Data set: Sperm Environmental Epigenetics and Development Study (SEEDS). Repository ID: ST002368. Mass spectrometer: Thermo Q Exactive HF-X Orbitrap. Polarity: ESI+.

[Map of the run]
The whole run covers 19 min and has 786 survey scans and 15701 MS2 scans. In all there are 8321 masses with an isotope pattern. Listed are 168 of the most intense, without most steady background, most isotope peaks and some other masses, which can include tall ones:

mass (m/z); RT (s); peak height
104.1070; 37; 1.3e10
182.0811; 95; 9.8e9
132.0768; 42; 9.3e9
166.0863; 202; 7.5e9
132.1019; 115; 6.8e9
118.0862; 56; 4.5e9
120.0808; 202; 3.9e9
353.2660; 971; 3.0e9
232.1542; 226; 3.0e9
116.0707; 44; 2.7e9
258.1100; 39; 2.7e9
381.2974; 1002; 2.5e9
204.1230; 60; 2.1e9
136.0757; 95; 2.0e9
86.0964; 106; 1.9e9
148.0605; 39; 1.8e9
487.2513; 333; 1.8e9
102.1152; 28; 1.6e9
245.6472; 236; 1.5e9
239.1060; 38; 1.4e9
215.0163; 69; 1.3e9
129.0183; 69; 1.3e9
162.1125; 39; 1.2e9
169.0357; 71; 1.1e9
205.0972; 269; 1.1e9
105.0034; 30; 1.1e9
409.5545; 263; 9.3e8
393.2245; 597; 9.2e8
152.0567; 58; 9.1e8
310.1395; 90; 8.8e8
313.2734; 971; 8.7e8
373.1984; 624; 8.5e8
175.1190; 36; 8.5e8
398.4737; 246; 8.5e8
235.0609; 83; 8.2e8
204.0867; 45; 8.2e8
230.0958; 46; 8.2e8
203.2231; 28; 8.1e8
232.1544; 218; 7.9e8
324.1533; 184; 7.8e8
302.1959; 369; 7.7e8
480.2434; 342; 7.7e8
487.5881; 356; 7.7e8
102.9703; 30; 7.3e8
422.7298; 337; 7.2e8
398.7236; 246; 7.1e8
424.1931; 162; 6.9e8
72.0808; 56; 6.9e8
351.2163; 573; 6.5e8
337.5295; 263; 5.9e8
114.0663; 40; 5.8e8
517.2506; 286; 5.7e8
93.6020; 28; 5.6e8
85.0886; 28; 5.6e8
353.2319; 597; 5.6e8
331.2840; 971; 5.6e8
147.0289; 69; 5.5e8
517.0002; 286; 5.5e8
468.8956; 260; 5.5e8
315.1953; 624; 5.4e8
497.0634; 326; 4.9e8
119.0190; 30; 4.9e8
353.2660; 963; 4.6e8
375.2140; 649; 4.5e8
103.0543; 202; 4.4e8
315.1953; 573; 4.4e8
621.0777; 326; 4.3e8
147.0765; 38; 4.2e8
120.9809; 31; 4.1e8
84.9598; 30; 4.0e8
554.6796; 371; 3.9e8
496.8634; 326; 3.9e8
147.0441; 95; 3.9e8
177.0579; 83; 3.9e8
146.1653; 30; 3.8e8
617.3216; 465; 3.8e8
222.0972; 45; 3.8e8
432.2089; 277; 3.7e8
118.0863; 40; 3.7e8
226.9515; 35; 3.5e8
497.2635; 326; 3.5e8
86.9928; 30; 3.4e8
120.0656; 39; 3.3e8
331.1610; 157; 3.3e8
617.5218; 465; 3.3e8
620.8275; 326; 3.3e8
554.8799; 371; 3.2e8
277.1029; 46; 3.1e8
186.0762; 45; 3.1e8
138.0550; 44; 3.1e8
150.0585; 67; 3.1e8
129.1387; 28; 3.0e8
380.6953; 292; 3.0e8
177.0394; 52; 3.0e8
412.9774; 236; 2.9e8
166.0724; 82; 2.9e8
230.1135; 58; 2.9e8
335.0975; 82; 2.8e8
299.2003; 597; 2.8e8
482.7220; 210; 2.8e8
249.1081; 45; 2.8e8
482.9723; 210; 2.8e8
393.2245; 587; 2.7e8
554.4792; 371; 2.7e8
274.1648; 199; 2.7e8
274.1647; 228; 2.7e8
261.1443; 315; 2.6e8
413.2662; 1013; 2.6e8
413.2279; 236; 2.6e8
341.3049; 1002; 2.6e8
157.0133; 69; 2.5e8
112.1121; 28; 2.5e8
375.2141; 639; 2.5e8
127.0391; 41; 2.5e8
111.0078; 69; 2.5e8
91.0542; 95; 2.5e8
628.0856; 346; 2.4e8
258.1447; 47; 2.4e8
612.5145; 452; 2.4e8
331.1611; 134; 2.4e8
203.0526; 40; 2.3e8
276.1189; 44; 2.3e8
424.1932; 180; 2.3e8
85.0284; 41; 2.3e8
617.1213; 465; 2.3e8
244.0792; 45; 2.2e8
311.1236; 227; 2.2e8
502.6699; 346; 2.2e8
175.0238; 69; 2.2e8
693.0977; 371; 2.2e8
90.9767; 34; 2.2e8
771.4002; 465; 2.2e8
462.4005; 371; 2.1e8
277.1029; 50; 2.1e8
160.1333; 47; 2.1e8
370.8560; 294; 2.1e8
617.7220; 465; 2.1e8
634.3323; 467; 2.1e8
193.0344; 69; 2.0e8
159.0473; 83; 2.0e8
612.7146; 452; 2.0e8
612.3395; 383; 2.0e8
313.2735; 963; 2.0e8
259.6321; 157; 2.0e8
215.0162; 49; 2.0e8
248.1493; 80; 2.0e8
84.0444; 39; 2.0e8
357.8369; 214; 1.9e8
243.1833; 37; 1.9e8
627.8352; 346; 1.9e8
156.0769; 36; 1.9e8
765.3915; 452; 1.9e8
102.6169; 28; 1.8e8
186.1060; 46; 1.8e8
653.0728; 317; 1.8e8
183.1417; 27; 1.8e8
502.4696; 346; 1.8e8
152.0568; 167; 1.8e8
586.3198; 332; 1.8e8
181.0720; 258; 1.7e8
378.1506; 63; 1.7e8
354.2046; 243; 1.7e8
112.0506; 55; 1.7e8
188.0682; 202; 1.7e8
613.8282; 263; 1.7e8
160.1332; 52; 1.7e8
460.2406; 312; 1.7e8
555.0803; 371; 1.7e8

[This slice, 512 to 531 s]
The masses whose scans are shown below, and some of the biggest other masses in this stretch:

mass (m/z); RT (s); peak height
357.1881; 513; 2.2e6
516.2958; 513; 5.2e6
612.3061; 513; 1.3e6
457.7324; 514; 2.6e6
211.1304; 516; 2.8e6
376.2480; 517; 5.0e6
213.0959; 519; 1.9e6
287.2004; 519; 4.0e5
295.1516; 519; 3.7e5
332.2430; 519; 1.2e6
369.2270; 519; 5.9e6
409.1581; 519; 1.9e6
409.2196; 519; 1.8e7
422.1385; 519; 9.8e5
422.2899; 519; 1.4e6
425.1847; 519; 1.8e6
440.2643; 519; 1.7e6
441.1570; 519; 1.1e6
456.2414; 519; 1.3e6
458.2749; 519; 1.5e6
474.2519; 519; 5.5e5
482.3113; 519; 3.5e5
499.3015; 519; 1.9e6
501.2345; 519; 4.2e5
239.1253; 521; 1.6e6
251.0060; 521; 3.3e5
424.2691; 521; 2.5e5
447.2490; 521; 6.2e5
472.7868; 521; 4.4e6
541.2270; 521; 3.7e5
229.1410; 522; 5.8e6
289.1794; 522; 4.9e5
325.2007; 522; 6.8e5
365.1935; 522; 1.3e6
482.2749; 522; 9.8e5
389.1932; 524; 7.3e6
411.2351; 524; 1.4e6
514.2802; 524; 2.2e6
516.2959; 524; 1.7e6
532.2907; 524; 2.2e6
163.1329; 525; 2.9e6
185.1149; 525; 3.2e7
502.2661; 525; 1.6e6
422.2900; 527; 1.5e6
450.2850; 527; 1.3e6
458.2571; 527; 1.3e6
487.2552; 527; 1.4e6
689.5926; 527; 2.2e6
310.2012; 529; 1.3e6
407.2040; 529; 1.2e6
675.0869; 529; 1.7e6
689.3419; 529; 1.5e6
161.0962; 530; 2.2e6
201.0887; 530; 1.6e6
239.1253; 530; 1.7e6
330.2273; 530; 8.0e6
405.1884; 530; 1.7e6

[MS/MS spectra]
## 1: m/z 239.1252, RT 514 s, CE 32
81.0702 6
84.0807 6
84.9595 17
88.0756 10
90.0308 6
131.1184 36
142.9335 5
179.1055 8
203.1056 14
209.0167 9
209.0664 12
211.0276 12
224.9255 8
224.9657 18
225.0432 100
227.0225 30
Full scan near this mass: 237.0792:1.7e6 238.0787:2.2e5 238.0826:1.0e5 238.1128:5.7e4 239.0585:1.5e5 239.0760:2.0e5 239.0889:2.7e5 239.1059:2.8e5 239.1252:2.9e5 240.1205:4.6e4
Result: Reads as siloxane background ion. (p = 0.95) The spectrum may be mixed.

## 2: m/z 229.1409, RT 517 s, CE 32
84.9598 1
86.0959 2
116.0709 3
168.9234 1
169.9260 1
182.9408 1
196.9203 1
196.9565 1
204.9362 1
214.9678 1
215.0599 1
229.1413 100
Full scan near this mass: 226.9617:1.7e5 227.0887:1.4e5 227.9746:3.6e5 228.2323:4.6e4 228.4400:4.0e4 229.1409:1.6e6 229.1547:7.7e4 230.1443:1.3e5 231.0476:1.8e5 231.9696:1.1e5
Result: Reads as inorganic or metal-containing ion. A better scan would help confirm this. (p = 0.78)

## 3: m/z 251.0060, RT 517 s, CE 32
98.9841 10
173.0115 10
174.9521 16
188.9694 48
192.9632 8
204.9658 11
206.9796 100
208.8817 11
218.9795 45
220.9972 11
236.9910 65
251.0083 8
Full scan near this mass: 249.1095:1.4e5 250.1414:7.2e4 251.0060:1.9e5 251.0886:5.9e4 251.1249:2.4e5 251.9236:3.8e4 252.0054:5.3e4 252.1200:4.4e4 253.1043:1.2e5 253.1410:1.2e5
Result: Reads as inorganic or metal-containing ion. (p = 0.80) The spectrum may be mixed.

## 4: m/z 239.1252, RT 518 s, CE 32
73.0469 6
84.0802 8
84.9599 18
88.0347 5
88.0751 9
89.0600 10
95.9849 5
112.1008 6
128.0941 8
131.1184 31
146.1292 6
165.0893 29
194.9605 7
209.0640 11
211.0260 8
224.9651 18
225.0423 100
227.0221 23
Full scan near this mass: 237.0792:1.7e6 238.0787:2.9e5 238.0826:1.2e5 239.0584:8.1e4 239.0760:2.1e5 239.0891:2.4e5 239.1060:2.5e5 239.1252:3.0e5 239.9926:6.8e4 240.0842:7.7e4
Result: Reads as siloxane background ion. (p = 0.95) The spectrum may be mixed.

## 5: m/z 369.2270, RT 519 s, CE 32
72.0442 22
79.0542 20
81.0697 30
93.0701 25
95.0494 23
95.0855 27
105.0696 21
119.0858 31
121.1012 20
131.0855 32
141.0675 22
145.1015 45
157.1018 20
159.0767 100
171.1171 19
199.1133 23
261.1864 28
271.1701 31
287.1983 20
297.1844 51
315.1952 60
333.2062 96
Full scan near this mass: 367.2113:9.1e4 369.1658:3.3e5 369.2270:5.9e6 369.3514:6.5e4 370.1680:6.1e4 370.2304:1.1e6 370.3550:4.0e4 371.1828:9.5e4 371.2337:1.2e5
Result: Ion C20H33O6+, likely [M+H]+ of C20H32O6; structure open. (p = 0.74).
Peaks: 333.2062 = C20H29O4+ loss of 2 H2O; 315.1952 = C20H27O3+ loss of 3 H2O; 297.1844 = C20H25O2+; 271.1701 = C18H23O2+; 171.1171 = C13H15+; 157.1018 = C12H13+; 145.1015 = C11H13+; 131.0855 = C10H11+; 121.1012 = C9H13+; 119.0858 = C9H11+; 105.0696 = C8H9+; 95.0855 = C7H11+; 95.0494 = C6H7O+; 93.0701 = C7H9+; 81.0697 = C6H9+; 79.0542 = C6H7+

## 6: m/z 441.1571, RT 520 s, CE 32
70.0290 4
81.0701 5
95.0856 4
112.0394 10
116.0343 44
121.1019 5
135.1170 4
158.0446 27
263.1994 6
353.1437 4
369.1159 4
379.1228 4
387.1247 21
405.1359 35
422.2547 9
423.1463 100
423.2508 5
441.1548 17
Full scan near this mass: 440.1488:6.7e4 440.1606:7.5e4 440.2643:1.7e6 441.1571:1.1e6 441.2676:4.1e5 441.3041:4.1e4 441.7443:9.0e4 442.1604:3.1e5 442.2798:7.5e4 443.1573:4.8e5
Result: Losses from the precursor: H2O to 423.1463, 2 H2O to 405.1359, 3 H2O to 387.1247. Small ions: 116.0343 C4H6NO3+, 112.0394 C5H6NO2+. Ranked ion formulas (unconfirmed): C22H22FN4O5+, score 0.21.

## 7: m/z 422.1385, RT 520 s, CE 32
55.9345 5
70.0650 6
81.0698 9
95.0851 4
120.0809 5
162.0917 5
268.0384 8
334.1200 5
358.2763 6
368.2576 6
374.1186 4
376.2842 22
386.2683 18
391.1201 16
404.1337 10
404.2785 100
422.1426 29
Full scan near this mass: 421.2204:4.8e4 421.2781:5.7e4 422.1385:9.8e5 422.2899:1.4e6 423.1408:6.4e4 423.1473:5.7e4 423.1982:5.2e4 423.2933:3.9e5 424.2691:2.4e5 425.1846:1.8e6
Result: Small ions: 81.0698 C6H9+, 70.0650 C4H8N+. The spectrum may be mixed.

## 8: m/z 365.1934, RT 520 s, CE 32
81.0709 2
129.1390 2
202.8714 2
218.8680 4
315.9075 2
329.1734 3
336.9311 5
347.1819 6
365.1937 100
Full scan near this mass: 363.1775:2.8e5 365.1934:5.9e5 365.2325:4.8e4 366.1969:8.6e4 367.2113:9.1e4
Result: Ion C18H30NaO6+, likely [M+Na]+ of C18H30O6; structure open.

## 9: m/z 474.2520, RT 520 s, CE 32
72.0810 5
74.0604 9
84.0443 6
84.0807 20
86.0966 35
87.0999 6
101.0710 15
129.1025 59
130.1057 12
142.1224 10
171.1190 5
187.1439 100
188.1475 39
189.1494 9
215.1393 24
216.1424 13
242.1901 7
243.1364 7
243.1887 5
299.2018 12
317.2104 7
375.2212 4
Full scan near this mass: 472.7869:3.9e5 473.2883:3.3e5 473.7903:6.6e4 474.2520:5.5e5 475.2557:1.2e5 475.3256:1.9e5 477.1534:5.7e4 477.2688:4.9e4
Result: The ion is C23H40NO7S+. A better scan would help confirm this. Much of the strong signal is not assigned to this ion.

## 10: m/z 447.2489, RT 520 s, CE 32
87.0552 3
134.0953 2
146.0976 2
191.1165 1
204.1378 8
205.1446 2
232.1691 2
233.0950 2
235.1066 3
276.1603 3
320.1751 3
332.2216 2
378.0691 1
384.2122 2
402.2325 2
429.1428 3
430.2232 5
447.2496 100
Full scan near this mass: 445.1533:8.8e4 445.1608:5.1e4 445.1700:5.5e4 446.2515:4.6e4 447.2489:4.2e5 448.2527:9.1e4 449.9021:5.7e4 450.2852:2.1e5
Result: Tentative composition C24H35N2O6+.

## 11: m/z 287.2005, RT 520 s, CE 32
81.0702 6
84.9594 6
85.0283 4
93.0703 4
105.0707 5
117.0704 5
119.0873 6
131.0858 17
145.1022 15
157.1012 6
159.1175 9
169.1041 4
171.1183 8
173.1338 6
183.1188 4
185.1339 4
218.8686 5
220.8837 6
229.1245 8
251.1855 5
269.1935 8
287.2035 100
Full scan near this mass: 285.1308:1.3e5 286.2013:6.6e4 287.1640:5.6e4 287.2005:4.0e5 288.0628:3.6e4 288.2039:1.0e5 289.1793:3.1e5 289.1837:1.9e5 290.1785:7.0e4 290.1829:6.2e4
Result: Small ions: 159.1175 C12H15+, 157.1012 C12H13+, 131.0858 C10H11+, 117.0704 C9H9+, 93.0703 C7H9+, 85.0283 C4H5O2+, 81.0702 C6H9+.

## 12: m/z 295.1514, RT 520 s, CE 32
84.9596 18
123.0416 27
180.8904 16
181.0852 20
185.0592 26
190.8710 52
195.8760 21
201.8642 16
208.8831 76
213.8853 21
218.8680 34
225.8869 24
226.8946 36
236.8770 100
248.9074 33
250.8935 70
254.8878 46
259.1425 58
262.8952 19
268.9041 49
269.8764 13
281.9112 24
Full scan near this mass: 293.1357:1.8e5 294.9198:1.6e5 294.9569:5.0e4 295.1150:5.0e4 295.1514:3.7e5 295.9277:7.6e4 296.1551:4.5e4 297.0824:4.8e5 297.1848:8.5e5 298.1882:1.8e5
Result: Reads as inorganic or metal-containing ion. (p = 0.80)

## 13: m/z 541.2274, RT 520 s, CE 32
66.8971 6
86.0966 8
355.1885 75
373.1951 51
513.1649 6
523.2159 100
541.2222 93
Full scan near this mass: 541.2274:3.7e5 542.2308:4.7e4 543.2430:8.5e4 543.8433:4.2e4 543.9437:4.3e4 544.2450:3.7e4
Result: Losses from the precursor: H2O to 523.2159. Small ions: 86.0966 C5H12N+. Ranked ion formulas (unconfirmed): C20H38N4O11P+, score 0.21; C25H32F3N4O6+, score 0.08.

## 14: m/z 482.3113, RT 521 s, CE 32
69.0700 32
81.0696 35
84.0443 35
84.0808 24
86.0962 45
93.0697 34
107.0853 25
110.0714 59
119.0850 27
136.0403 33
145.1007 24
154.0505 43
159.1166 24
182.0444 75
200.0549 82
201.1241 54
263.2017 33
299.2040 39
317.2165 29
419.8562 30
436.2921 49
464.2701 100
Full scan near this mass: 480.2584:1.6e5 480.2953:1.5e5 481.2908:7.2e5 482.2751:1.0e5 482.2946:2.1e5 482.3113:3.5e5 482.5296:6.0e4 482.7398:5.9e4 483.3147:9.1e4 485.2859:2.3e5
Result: Small ions: 159.1166 C12H15+, 154.0505 C7H8NO3+, 145.1007 C11H13+, 119.0850 C9H11+, 110.0714 C5H8N3+, 107.0853 C8H11+, 93.0697 C7H9+, 86.0962 C5H12N+, 84.0808 C5H10N+, 84.0443 C4H6NO+, 81.0696 C6H9+, 69.0700 C5H9+. Possible markers: 110.0714 (histidine immonium), 86.0962 (leucine or isoleucine immonium), 84.0808 (lysine or pipecolate immonium). The spectrum may be mixed.

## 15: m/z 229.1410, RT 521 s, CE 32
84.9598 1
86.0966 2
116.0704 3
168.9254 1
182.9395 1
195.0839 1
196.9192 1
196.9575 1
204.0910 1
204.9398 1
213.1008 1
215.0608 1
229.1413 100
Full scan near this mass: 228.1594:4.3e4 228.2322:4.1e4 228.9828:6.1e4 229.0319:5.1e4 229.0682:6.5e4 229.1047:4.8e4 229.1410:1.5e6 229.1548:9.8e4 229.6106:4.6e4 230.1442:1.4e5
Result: Reads as inorganic or metal-containing ion. A better scan would help confirm this. (p = 0.78)

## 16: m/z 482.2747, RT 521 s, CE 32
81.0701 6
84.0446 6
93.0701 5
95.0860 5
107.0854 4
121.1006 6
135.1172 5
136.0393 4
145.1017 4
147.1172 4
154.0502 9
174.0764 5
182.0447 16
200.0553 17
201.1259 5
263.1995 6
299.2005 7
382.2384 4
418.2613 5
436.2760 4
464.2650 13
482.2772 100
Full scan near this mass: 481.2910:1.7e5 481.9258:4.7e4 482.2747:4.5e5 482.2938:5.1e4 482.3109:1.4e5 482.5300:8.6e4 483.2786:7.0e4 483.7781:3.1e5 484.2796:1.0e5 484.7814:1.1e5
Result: Tentative composition C25H40NO8+. (p = 0.78).
Peaks: 482.2772 = precursor; 464.2650 = C25H38NO7+ loss of H2O; 382.2384 = C24H32NO3+; 299.2005 = C20H27O2+; 200.0553 = C8H10NO5+; 182.0447 = C8H8NO4+; 174.0764 = C7H12NO4+; 154.0502 = C7H8NO3+; 147.1172 = C11H15+; 145.1017 = C11H13+; 136.0393 = C7H6NO2+; 135.1172 = C10H15+; 121.1006 = C9H13+; 107.0854 = C8H11+; 95.0860 = C7H11+; 93.0701 = C7H9+; 84.0446 = C4H6NO+; 81.0701 = C6H9+

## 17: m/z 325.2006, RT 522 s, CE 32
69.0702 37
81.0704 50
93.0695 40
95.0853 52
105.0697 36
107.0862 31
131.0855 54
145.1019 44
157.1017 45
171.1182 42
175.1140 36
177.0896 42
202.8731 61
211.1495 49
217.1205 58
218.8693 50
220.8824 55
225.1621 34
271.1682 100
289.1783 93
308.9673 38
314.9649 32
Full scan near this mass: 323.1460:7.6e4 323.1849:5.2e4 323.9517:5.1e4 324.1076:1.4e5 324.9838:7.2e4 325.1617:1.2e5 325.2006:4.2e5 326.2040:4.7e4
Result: Tentative composition C18H29O5+.

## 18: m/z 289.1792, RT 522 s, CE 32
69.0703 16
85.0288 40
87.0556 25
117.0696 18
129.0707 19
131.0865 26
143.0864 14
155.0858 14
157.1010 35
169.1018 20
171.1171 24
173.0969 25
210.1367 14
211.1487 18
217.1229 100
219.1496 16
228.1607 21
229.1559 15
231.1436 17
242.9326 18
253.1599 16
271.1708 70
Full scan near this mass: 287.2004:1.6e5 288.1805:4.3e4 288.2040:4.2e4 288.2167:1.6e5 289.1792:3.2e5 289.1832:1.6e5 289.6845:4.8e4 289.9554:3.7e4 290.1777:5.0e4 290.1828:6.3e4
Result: Small ions: 171.1171 C13H15+, 169.1018 C13H13+, 157.1010 C12H13+, 155.0858 C12H11+, 117.0696 C9H9+, 87.0556 C3H7N2O+, 85.0288 C4H5O2+, 69.0703 C5H9+.

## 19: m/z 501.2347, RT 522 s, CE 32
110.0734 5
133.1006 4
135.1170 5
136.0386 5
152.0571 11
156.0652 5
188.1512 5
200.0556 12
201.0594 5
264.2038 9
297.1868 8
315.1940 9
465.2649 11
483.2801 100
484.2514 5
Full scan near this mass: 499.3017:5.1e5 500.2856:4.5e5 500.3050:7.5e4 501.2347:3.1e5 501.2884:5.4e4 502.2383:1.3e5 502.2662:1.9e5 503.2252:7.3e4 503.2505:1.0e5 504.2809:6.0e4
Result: Small ions: 156.0652 C7H10NO3+, 135.1170 C10H15+.

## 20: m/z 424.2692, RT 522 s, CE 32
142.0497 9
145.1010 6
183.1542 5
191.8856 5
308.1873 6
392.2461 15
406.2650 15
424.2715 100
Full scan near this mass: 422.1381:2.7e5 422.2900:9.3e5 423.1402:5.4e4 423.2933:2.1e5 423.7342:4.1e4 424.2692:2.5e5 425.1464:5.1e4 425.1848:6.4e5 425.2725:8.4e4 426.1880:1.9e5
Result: The ion is C23H38NO6+. A better scan would help confirm this.

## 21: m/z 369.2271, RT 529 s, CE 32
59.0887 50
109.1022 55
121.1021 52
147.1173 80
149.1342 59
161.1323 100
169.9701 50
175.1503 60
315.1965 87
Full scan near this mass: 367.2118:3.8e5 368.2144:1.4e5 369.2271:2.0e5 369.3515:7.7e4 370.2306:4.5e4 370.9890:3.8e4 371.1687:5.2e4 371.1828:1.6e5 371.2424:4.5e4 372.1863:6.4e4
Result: Tentative composition C20H33O6+. (p = 0.76).
Peaks: 315.1965 = C20H27O3+ loss of 3 H2O; 161.1323 = C12H17+; 147.1173 = C11H15+; 121.1021 = C9H13+; 109.1022 = C8H13+
Ranked candidates for C20H32O6 [M+H]+: CC1CC(O)C2C(C)(CO)CCCC2(C)C1(O)CCC1=CC(=O)OC1O: 0.20; COC(=O)OCC1(C)CC2CC(C1)C1CC(C)(COC3OC3O)CCC21: 0.04; something else: 0.76

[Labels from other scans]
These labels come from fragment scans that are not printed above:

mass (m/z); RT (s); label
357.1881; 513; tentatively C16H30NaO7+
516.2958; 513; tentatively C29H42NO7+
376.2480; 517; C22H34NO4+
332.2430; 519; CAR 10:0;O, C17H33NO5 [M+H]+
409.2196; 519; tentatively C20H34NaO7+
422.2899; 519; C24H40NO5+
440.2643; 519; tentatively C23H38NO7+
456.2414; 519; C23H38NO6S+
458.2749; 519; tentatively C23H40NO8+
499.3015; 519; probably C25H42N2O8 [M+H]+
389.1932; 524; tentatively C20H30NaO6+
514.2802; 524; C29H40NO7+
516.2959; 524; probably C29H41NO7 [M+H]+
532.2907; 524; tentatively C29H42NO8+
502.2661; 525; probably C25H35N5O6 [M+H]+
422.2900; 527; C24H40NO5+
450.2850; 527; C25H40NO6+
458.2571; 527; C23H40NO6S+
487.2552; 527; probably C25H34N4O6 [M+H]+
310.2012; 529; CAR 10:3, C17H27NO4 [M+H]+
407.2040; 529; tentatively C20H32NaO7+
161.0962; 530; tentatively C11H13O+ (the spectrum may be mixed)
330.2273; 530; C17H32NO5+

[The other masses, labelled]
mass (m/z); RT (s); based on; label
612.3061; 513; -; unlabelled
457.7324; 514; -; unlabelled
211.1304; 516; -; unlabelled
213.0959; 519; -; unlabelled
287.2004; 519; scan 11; unlabelled
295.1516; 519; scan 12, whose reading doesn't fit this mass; unlabelled
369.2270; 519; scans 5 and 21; probably C20H32O6 [M+H]+
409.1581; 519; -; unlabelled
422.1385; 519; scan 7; unlabelled
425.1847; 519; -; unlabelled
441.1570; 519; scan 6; unlabelled
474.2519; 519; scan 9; probably C23H40NO7S+ (the spectrum may be mixed)
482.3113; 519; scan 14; unlabelled
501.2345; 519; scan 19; unlabelled
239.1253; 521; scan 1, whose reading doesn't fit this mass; unlabelled
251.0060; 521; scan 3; probably an inorganic or metal-containing ion
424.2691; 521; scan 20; probably C23H38NO6+
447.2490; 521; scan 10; tentatively C24H35N2O6+
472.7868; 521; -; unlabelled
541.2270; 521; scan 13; unlabelled
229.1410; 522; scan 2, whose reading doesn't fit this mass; unlabelled
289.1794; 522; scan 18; unlabelled
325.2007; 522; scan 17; tentatively C18H29O5+
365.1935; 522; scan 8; probably C18H30O6 [M+Na]+
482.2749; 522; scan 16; tentatively C25H40NO8+
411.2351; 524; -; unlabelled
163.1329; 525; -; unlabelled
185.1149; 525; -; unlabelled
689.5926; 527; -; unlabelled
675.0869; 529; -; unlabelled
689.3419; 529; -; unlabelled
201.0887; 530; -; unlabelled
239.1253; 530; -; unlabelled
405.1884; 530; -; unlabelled